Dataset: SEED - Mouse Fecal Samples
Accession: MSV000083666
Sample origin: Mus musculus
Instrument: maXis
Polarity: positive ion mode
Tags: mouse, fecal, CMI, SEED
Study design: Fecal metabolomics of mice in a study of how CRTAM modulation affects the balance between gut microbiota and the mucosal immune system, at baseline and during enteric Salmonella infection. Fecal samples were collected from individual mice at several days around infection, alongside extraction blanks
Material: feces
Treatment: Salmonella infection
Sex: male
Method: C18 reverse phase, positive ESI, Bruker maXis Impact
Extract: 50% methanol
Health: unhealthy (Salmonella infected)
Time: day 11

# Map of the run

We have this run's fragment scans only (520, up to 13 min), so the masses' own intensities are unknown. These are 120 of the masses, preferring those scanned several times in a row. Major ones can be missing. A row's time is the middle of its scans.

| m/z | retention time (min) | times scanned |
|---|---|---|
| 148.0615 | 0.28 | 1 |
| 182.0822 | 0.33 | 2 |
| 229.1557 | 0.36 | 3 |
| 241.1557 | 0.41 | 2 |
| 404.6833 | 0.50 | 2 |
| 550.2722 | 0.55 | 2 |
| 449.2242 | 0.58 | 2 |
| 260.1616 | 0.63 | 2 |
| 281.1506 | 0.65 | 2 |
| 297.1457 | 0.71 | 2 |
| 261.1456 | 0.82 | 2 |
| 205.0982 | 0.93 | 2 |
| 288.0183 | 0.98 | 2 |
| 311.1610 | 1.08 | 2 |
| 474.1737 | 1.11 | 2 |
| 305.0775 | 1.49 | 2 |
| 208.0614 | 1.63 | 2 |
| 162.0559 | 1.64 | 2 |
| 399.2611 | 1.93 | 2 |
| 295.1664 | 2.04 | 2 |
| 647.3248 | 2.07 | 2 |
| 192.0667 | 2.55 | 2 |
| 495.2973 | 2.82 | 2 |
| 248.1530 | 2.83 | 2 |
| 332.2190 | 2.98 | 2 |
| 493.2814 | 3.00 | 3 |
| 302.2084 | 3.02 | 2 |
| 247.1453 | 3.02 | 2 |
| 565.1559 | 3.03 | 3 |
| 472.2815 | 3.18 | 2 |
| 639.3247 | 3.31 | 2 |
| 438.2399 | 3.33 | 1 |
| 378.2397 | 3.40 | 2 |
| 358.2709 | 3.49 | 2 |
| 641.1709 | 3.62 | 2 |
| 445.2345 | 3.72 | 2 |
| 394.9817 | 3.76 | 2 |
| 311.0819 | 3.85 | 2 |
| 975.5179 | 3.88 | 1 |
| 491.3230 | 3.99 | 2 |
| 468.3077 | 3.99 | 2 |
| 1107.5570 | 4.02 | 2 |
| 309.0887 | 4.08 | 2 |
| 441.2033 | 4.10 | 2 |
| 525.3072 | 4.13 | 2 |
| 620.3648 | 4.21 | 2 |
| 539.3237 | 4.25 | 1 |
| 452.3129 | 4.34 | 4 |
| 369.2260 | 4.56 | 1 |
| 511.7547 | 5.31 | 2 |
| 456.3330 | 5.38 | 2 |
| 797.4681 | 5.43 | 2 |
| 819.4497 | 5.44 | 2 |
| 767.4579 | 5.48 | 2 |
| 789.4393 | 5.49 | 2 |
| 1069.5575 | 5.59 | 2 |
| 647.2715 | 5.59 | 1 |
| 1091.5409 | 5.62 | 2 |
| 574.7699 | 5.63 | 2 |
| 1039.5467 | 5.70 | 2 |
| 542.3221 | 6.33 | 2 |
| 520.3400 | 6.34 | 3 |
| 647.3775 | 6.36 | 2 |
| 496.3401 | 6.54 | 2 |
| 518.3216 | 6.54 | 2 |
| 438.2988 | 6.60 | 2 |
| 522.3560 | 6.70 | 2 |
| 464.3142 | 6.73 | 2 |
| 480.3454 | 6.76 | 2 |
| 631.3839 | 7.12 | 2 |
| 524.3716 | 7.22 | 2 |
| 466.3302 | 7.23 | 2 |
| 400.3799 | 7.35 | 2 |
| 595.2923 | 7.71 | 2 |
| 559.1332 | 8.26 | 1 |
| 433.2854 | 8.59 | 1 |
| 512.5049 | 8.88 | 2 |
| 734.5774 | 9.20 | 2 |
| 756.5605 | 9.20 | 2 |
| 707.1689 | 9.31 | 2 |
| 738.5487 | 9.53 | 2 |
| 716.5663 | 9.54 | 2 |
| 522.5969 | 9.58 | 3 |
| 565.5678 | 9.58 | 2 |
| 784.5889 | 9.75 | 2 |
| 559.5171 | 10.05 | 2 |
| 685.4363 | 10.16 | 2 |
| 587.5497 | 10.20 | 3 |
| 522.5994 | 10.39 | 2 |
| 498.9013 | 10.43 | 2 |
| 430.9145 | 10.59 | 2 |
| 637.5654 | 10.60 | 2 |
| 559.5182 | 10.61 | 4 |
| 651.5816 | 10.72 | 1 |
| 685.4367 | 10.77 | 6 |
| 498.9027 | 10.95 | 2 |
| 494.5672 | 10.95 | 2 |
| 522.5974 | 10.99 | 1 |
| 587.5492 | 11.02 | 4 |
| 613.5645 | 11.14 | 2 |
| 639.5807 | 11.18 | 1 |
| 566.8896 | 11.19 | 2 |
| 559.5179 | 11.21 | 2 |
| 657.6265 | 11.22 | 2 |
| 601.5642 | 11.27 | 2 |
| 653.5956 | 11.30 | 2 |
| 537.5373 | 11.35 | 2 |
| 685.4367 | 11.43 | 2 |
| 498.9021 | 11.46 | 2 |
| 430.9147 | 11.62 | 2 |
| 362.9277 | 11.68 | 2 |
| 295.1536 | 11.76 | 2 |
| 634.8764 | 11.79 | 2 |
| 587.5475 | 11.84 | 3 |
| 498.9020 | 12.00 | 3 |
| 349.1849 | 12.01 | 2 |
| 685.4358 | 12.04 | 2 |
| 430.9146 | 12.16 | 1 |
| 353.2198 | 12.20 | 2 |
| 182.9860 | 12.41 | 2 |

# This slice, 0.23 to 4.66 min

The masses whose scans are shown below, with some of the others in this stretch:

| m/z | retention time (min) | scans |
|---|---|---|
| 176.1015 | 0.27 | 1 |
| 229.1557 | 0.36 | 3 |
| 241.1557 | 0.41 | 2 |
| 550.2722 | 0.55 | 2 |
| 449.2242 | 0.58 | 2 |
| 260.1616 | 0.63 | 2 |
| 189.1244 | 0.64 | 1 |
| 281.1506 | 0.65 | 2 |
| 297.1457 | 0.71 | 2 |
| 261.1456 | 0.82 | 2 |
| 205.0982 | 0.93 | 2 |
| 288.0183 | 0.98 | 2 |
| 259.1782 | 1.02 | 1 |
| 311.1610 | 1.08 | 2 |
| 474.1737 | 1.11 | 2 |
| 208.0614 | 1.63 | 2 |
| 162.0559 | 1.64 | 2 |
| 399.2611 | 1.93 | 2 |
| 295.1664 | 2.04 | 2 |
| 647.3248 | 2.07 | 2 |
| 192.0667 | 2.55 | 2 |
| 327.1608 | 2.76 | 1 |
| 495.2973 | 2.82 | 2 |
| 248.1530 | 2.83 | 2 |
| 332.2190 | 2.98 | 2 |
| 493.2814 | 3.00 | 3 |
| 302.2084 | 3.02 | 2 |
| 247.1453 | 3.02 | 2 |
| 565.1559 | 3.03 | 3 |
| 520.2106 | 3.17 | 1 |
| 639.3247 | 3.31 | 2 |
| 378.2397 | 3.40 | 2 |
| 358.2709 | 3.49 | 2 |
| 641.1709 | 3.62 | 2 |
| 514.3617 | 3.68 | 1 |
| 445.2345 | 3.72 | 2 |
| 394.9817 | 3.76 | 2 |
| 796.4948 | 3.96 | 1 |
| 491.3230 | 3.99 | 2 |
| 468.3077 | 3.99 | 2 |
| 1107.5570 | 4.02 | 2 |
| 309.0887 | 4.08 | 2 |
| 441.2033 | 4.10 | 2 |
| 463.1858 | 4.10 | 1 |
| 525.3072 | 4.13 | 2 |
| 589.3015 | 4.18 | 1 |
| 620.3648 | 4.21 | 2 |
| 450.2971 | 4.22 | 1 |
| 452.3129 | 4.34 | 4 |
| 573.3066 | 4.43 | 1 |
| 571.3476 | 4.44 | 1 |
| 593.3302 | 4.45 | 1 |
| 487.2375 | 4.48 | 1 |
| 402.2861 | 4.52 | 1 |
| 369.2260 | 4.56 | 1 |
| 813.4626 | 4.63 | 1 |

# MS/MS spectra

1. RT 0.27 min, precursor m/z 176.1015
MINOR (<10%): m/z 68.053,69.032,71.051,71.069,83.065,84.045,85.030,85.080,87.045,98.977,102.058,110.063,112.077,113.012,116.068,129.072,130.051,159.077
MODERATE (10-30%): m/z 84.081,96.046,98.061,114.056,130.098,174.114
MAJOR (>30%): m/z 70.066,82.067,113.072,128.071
Formula: undetermined. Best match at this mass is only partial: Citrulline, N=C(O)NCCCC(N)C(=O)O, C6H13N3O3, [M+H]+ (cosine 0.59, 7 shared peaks).

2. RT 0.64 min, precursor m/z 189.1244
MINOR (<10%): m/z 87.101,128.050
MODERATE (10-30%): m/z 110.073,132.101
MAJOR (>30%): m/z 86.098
Tentatively Gly-Leu, CC(C)CC(NC(=O)CN)C(=O)O or a related isomer (C8H16N2O3, [M+H]+).
Fragment ions: m/z 86.098 C5H12N+
Chance of each structure for C8H16N2O3 [M+H]+: Gly-Leu, CC(C)CC(NC(=O)CN)C(=O)O (0.49) | Gly-Ile, CCC(C)C(NC(=O)CN)C(=O)O (0.03) | not listed (0.48)

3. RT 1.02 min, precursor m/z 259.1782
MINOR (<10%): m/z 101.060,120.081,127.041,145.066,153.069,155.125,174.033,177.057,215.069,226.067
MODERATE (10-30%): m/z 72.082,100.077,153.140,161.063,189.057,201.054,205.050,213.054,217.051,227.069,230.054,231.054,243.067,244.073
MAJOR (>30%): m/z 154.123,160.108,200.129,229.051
Likely formula C11H22N4O3 ([M+H]+, ion C11H23N4O3+). Some main peaks are unassigned, so the spectrum may be mixed.

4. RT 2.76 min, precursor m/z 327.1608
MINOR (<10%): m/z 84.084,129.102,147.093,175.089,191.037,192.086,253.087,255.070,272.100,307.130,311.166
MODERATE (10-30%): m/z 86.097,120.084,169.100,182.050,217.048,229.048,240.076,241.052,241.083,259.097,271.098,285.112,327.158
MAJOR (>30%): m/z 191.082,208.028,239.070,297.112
Mass differences fit C4H8 to 271.098. Low-mass fragments fit 86.097 C5H12N+. Formula: undetermined. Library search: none.

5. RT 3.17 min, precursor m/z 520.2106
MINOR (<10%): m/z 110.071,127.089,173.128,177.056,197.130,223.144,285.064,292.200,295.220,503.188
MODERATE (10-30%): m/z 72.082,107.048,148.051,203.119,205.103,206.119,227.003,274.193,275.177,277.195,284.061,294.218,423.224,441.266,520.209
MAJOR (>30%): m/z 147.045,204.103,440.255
Mass differences fit SO3 to 440.255. Low-mass fragments fit 127.089 C6H11N2O+, 72.082 C4H10N+. Formula: undetermined. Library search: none.

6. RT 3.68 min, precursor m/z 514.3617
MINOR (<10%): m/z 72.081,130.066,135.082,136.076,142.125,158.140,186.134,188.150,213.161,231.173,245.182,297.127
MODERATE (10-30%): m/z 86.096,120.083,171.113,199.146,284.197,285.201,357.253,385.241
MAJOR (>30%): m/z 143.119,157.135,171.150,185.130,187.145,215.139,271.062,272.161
Likely formula C25H47N5O6 ([M+H]+, ion C25H48N5O6+). A better scan would help confirm this.
Fragment ions: m/z 272.161 C12H22N3O4+ | m/z 231.173 C11H23N2O3+ | m/z 213.161 C11H21N2O2+ | m/z 199.146 C10H19N2O2+ | m/z 187.145 C9H19N2O2+ | m/z 185.130 C9H17N2O2+ | m/z 171.150 C9H19N2O+ | m/z 171.113 C8H15N2O2+ | m/z 157.135 C8H17N2O+ | m/z 143.119 C7H15N2O+ | m/z 136.076 C8H10NO+ | m/z 135.082 C9H11O+ | m/z 130.066 C9H8N+ | m/z 86.096 C5H12N+ | m/z 72.081 C4H10N+

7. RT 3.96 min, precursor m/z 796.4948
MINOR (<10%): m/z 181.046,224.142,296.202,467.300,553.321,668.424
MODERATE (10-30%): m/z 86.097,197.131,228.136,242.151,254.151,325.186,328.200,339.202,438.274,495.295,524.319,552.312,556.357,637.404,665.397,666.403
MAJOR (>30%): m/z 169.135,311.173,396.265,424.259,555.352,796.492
Low-mass fragments fit 86.097 C5H12N+. Formula: undetermined. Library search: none.

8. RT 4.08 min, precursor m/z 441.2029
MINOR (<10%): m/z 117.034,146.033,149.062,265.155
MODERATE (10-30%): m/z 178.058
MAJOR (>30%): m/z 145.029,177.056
C24H28N2O6, seen as [M+H]+. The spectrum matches Diferuloyl putrescine, COc1cc(C=CC(=O)NCCCCNC(=O)C=Cc2ccc(O)c(OC)c2)ccc1O (MSI level 2). Class: Phenols.
Fragment ions: m/z 265.155 C14H21N2O3+ (*NCCCCNC(=O)C=Cc1ccc(O)c(OC)c1) | m/z 177.056 C10H9O3+ feruloyl acylium | m/z 149.062 C9H9O2+ (*C=Cc1ccc(O)c(OC)c1) | m/z 145.029 C9H5O2+ | m/z 117.034 C8H5O+

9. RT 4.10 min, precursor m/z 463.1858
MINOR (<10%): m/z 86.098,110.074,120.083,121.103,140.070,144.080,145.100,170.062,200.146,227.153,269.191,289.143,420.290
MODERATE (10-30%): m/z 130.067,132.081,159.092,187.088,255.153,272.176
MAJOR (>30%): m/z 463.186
Elutes with scan 8, and together they fit one molecule, C24H28N2O6, as [M+H]+ there and [M+Na]+ here. Likely Diferuloyl putrescine, COc1cc(C=CC(=O)NCCCCNC(=O)C=Cc2ccc(O)c(OC)c2)ccc1O (C24H28N2O6, [M+Na]+). Likely class: Cinnamic acids and derivatives. Another ion of the same compound would help confirm this.
Fragment ions: m/z 463.186 C24H28N2NaO6+ (precursor) | m/z 255.153 C16H19N2O+ | m/z 227.153 C13H20N2Na+ | m/z 200.146 C14H18N+ | m/z 187.088 C11H11N2O+ | m/z 170.062 C11H8NO+ | m/z 159.092 C10H11N2+ | m/z 140.070 C5H11NNaO2+ | m/z 132.081 C9H10N+ | m/z 130.067 C9H8N+ | m/z 121.103 C9H13+ | m/z 120.083 C8H10N+ | m/z 86.098 C5H12N+

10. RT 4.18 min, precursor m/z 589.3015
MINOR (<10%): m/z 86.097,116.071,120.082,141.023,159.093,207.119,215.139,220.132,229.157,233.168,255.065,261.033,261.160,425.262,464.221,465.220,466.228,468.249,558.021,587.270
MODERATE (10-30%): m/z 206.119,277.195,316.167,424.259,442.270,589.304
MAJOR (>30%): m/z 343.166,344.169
[M+H]+ of C33H40N4O6; best candidate, uncertain: C=CC1=C(C)C(CC2=NC(=Cc3[nH]c(CC4NC(=O)C(C)=C4CC)c(C)c3CCC(=O)O)C(CCC(=O)O)=C2C)NC1=O.
Fragment ions: m/z 589.304 C33H41N4O6+ (precursor) | m/z 468.249 C26H34N3O5+ | m/z 466.228 C27H32NO6+ | m/z 464.221 C26H30N3O5+ | m/z 442.270 C25H36N3O4+ | m/z 316.167 C17H22N3O3+ | m/z 261.160 C15H21N2O2+ | m/z 255.065 C10H11N2O6+ | m/z 233.168 C14H21N2O+ | m/z 229.157 C11H21N2O3+ | m/z 215.139 C10H19N2O3+ | m/z 207.119 C16H15+ | m/z 206.119 C12H16NO2+ | m/z 159.093 C10H11N2+ | m/z 120.082 C8H10N+ | m/z 116.071 C5H10NO2+ | m/z 86.097 C5H12N+
Chance of each structure for C33H40N4O6 [M+H]+: C=CC1=C(C)C(CC2=NC(=Cc3[nH]c(CC4NC(=O)C(C)=C4CC)c(C)c3CCC(=O)O)C(CCC(=O)O)=C2C)NC1=O (0.67) | not listed (0.33)

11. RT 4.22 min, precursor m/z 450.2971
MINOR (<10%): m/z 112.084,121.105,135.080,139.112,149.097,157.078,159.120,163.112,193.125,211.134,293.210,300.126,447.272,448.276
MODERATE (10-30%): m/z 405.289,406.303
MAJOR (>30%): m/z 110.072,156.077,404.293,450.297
Likely formula C24H39N3O5 ([M+H]+, ion C24H40N3O5+). Likely class: Carboxylic acids and derivatives.
Fragment ions: m/z 450.297 C24H40N3O5+ (precursor) | m/z 404.293 C23H38N3O3+ | m/z 293.210 C13H29N2O5+ | m/z 211.134 C12H19O3+ | m/z 193.125 C12H17O2+ | m/z 163.112 C11H15O+ | m/z 156.077 C6H10N3O2+ | m/z 149.097 C10H13O+ | m/z 139.112 C9H15O+ | m/z 110.072 C5H8N3+

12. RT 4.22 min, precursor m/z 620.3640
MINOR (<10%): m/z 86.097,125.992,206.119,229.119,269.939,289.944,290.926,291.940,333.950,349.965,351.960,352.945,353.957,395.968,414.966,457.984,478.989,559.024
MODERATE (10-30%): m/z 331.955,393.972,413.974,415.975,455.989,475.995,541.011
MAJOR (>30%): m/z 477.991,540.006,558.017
The ion is C31H50N5O8+. A better scan would help confirm this. Some main peaks are unassigned, so the spectrum may be mixed.

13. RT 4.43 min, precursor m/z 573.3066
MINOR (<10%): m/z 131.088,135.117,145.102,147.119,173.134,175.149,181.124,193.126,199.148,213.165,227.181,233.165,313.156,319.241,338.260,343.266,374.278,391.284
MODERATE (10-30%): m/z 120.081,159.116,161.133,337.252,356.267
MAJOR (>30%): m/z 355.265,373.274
Ion formula probably C33H41N4O5+. A better scan would help confirm this.
Fragment ions: m/z 343.266 C23H35O2+ | m/z 338.260 C22H32N3+ | m/z 233.165 C14H21N2O+ | m/z 213.165 C16H21+ | m/z 175.149 C13H19+ | m/z 173.134 C13H17+ | m/z 161.133 C12H17+ | m/z 159.116 C12H15+ | m/z 145.102 C11H13+ | m/z 120.081 C8H10N+

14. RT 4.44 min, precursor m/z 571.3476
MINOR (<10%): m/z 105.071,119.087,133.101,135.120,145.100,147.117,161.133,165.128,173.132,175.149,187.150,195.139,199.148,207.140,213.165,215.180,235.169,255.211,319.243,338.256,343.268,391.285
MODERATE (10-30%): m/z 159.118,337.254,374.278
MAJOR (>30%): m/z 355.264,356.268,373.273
Likely formula C30H50O10 ([M+H]+, ion C30H51O10+). Some main peaks are unassigned, so the spectrum may be mixed.

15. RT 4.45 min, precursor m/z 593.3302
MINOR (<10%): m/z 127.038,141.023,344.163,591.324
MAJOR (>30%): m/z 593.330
Comes out with scan 14, and the two masses fit one molecule, C30H50O10, as [M+H]+ there and [M+Na]+ here. So this ion is probably C30H50NaO10+.

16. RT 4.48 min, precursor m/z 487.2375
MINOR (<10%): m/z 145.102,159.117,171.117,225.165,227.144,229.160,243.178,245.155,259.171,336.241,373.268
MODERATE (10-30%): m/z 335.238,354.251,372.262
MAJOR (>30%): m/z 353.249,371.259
Ion formula probably C24H39O8S+. A better scan would help confirm this.

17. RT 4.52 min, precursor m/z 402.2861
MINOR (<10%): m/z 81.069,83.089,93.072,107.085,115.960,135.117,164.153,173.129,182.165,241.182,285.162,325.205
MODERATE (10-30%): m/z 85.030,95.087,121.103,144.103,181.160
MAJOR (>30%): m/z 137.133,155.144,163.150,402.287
Likely formula C21H39NO6 ([M+H]+, ion C21H40NO6+).
Fragment ions: m/z 402.287 C21H40NO6+ (precursor) | m/z 325.205 C18H29O5+ | m/z 241.182 C14H25O3+ | m/z 181.160 C12H21O+ | m/z 163.150 C12H19+ | m/z 155.144 C10H19O+ | m/z 144.103 C7H14NO2+ | m/z 137.133 C10H17+ | m/z 135.117 C10H15+ | m/z 121.103 C9H13+ | m/z 107.085 C8H11+ | m/z 95.087 C7H11+ | m/z 93.072 C7H9+ | m/z 85.030 C4H5O2+ | m/z 81.069 C6H9+

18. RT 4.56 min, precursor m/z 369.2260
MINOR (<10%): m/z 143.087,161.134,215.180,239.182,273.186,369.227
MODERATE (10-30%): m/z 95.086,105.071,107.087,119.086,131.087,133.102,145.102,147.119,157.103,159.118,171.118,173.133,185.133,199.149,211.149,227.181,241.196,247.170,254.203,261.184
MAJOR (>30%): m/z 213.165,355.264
The ion is C18H34NaO6+. Another ion of the same compound would help confirm this.
Fragment ions: m/z 369.227 C18H34NaO6+ (precursor) | m/z 261.184 C15H26NaO2+ | m/z 227.181 C17H23+ | m/z 213.165 C16H21+ | m/z 211.149 C16H19+ | m/z 199.149 C15H19+ | m/z 171.118 C13H15+ | m/z 161.134 C12H17+ | m/z 159.118 C12H15+ | m/z 157.103 C12H13+ | m/z 147.119 C11H15+ | m/z 145.102 C11H13+ | m/z 143.087 C11H11+ | m/z 133.102 C10H13+ | m/z 131.087 C10H11+ | m/z 119.086 C9H11+ | m/z 107.087 C8H11+ | m/z 105.071 C8H9+ | m/z 95.086 C7H11+

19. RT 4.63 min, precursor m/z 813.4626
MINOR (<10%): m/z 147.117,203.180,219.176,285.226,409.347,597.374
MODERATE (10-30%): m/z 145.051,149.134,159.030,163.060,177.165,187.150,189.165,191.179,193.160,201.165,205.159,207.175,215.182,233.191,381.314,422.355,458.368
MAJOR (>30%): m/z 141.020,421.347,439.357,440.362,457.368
Tentatively Kudzusaponin SA1, CC1(C)CC2C3=CCC4C5(C)CCC(OC6OC(C(=O)O)C(O)C(O)C6OC6OC(CO)C(O)C(O)C6O)C(C)(CO)C5CCC4(C)C3(C)CCC2(C)C(O)C1O or a related isomer (C42H68O15, [M+H]+).
Fragment ions: m/z 457.368 C30H49O3+ | m/z 439.357 C30H47O2+ | m/z 421.347 C30H45O+ | m/z 409.347 C29H45O+ | m/z 381.314 C27H41O+ | m/z 233.191 C16H25O+ | m/z 219.176 C15H23O+ | m/z 215.182 C16H23+ | m/z 207.175 C14H23O+ | m/z 205.159 C14H21O+ | m/z 203.180 C15H23+ | m/z 201.165 C15H21+ | m/z 193.160 C13H21O+ | m/z 189.165 C14H21+ | m/z 187.150 C14H19+ | m/z 177.165 C13H21+ | m/z 163.060 C6H11O5+ | m/z 159.030 C6H7O5+ | m/z 149.134 C11H17+ | m/z 147.117 C11H15+ | m/z 145.051 C6H9O4+ | m/z 141.020 C6H5O4+
Chance of each structure for C42H68O15 [M+H]+: Kudzusaponin SA1, CC1(C)CC2C3=CCC4C5(C)CCC(OC6OC(C(=O)O)C(O)C(O)C6OC6OC(CO)C(O)C(O)C6O)C(C)(CO)C5CCC4(C)C3(C)CCC2(C)C(O)C1O (0.35) | CC1(CO)CCC2(CO)C(O)CC3(C)C(=CCC4C5(C)CCC(OC6OC(C(=O)O)C(O)C(OC7OC(CO)C(O)C(O)C7O)C6O)C(C)(C)C5CCC43C)C2C1 (0.04) | CC1(CO)CC(O)C2(C)CCC3(C)C(=CCC4C5(C)CCC(OC6OC(C(=O)O)C(O)C(O)C6OC6OC(CO)C(O)C(O)C6O)C(C)(CO)C5CCC43C)C2C1 (0.04) | not listed (0.57)

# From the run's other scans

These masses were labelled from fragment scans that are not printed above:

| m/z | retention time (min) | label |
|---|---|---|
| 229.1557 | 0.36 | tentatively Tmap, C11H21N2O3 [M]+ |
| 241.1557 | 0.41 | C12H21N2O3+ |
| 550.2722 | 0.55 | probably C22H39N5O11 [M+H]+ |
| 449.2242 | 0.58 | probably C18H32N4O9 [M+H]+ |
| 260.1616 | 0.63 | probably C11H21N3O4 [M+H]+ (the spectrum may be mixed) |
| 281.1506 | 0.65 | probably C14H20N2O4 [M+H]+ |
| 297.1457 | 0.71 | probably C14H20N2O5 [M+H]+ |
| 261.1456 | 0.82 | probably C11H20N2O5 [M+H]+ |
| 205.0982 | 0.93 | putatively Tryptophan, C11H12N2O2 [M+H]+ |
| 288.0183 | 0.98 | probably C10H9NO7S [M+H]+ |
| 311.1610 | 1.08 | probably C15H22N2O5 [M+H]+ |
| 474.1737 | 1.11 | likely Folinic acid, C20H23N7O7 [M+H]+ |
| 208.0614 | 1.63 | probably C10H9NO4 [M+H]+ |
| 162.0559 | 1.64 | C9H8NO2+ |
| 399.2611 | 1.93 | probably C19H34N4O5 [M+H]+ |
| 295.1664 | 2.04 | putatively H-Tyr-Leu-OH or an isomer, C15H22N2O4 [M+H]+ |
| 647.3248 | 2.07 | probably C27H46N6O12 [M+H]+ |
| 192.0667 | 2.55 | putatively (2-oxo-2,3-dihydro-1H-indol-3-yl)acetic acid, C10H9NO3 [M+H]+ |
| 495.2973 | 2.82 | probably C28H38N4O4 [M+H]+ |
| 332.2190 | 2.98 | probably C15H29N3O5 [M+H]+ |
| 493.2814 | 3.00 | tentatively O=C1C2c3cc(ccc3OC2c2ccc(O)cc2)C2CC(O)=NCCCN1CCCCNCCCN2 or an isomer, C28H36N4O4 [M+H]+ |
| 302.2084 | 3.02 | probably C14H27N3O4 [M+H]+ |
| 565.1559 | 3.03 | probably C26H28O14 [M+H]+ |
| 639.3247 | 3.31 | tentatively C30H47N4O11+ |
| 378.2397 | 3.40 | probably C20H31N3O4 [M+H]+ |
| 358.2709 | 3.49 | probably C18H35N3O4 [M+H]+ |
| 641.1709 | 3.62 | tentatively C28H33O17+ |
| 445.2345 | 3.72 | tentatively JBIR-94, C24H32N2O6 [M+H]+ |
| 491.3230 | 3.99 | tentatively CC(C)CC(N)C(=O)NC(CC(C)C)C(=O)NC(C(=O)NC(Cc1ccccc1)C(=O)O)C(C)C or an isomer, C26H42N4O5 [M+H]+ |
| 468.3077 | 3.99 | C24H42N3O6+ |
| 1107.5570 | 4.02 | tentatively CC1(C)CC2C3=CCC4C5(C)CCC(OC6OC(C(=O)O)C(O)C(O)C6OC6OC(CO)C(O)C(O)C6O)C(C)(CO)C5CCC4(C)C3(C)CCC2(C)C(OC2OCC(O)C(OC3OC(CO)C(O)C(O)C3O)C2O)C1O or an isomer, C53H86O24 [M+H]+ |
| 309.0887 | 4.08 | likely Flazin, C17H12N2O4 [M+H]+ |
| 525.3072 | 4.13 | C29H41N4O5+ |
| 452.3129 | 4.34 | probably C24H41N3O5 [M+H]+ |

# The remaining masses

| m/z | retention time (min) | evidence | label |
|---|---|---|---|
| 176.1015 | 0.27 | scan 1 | unlabelled |
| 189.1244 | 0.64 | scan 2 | tentatively Gly-Leu or an isomer, C8H16N2O3 [M+H]+ |
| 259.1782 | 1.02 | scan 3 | probably C11H22N4O3 [M+H]+ (the spectrum may be mixed) |
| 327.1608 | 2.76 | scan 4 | unlabelled |
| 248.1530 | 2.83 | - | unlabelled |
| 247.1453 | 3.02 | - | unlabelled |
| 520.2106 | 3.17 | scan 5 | unlabelled |
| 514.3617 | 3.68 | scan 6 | probably C25H47N5O6 [M+H]+ |
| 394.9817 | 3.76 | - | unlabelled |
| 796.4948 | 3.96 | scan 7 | unlabelled |
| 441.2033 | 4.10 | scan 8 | putatively Diferuloyl putrescine, C24H28N2O6 [M+H]+ |
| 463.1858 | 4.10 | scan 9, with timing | probably [M+Na]+ of the molecule that gives 441.2033 (putatively Diferuloyl putrescine) |
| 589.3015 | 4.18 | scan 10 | tentatively C=CC1=C(C)C(CC2=NC(=Cc3[nH]c(CC4NC(=O)C(C)=C4CC)c(C)c3CCC(=O)O)C(CCC(=O)O)=C2C)NC1=O, C33H40N4O6 [M+H]+ |
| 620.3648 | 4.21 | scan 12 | probably C31H50N5O8+ (the spectrum may be mixed) |
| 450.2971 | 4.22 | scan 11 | probably C24H39N3O5 [M+H]+ |
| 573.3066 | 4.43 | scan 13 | tentatively C33H41N4O5+ |
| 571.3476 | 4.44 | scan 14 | probably C30H50O10 [M+H]+ (the spectrum may be mixed) |
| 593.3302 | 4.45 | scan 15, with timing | probably [M+Na]+ of the molecule that gives 571.3476 (C30H50O10) |
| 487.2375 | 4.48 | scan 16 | tentatively C24H39O8S+ |
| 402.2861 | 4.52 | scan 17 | probably C21H39NO6 [M+H]+ |
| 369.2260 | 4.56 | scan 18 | probably C18H34NaO6+ |
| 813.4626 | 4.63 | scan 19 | tentatively Kudzusaponin SA1 or an isomer, C42H68O15 [M+H]+ |

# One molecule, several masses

- At 4.10 min, 2 masses probably come from one molecule, putatively Diferuloyl putrescine (C24H28N2O6): 441.2033 [M+H]+ and 463.1858 [M+Na]+.
- At 4.44 min, 2 masses probably come from one molecule, C30H50O10: 571.3476 [M+H]+ and 593.3302 [M+Na]+.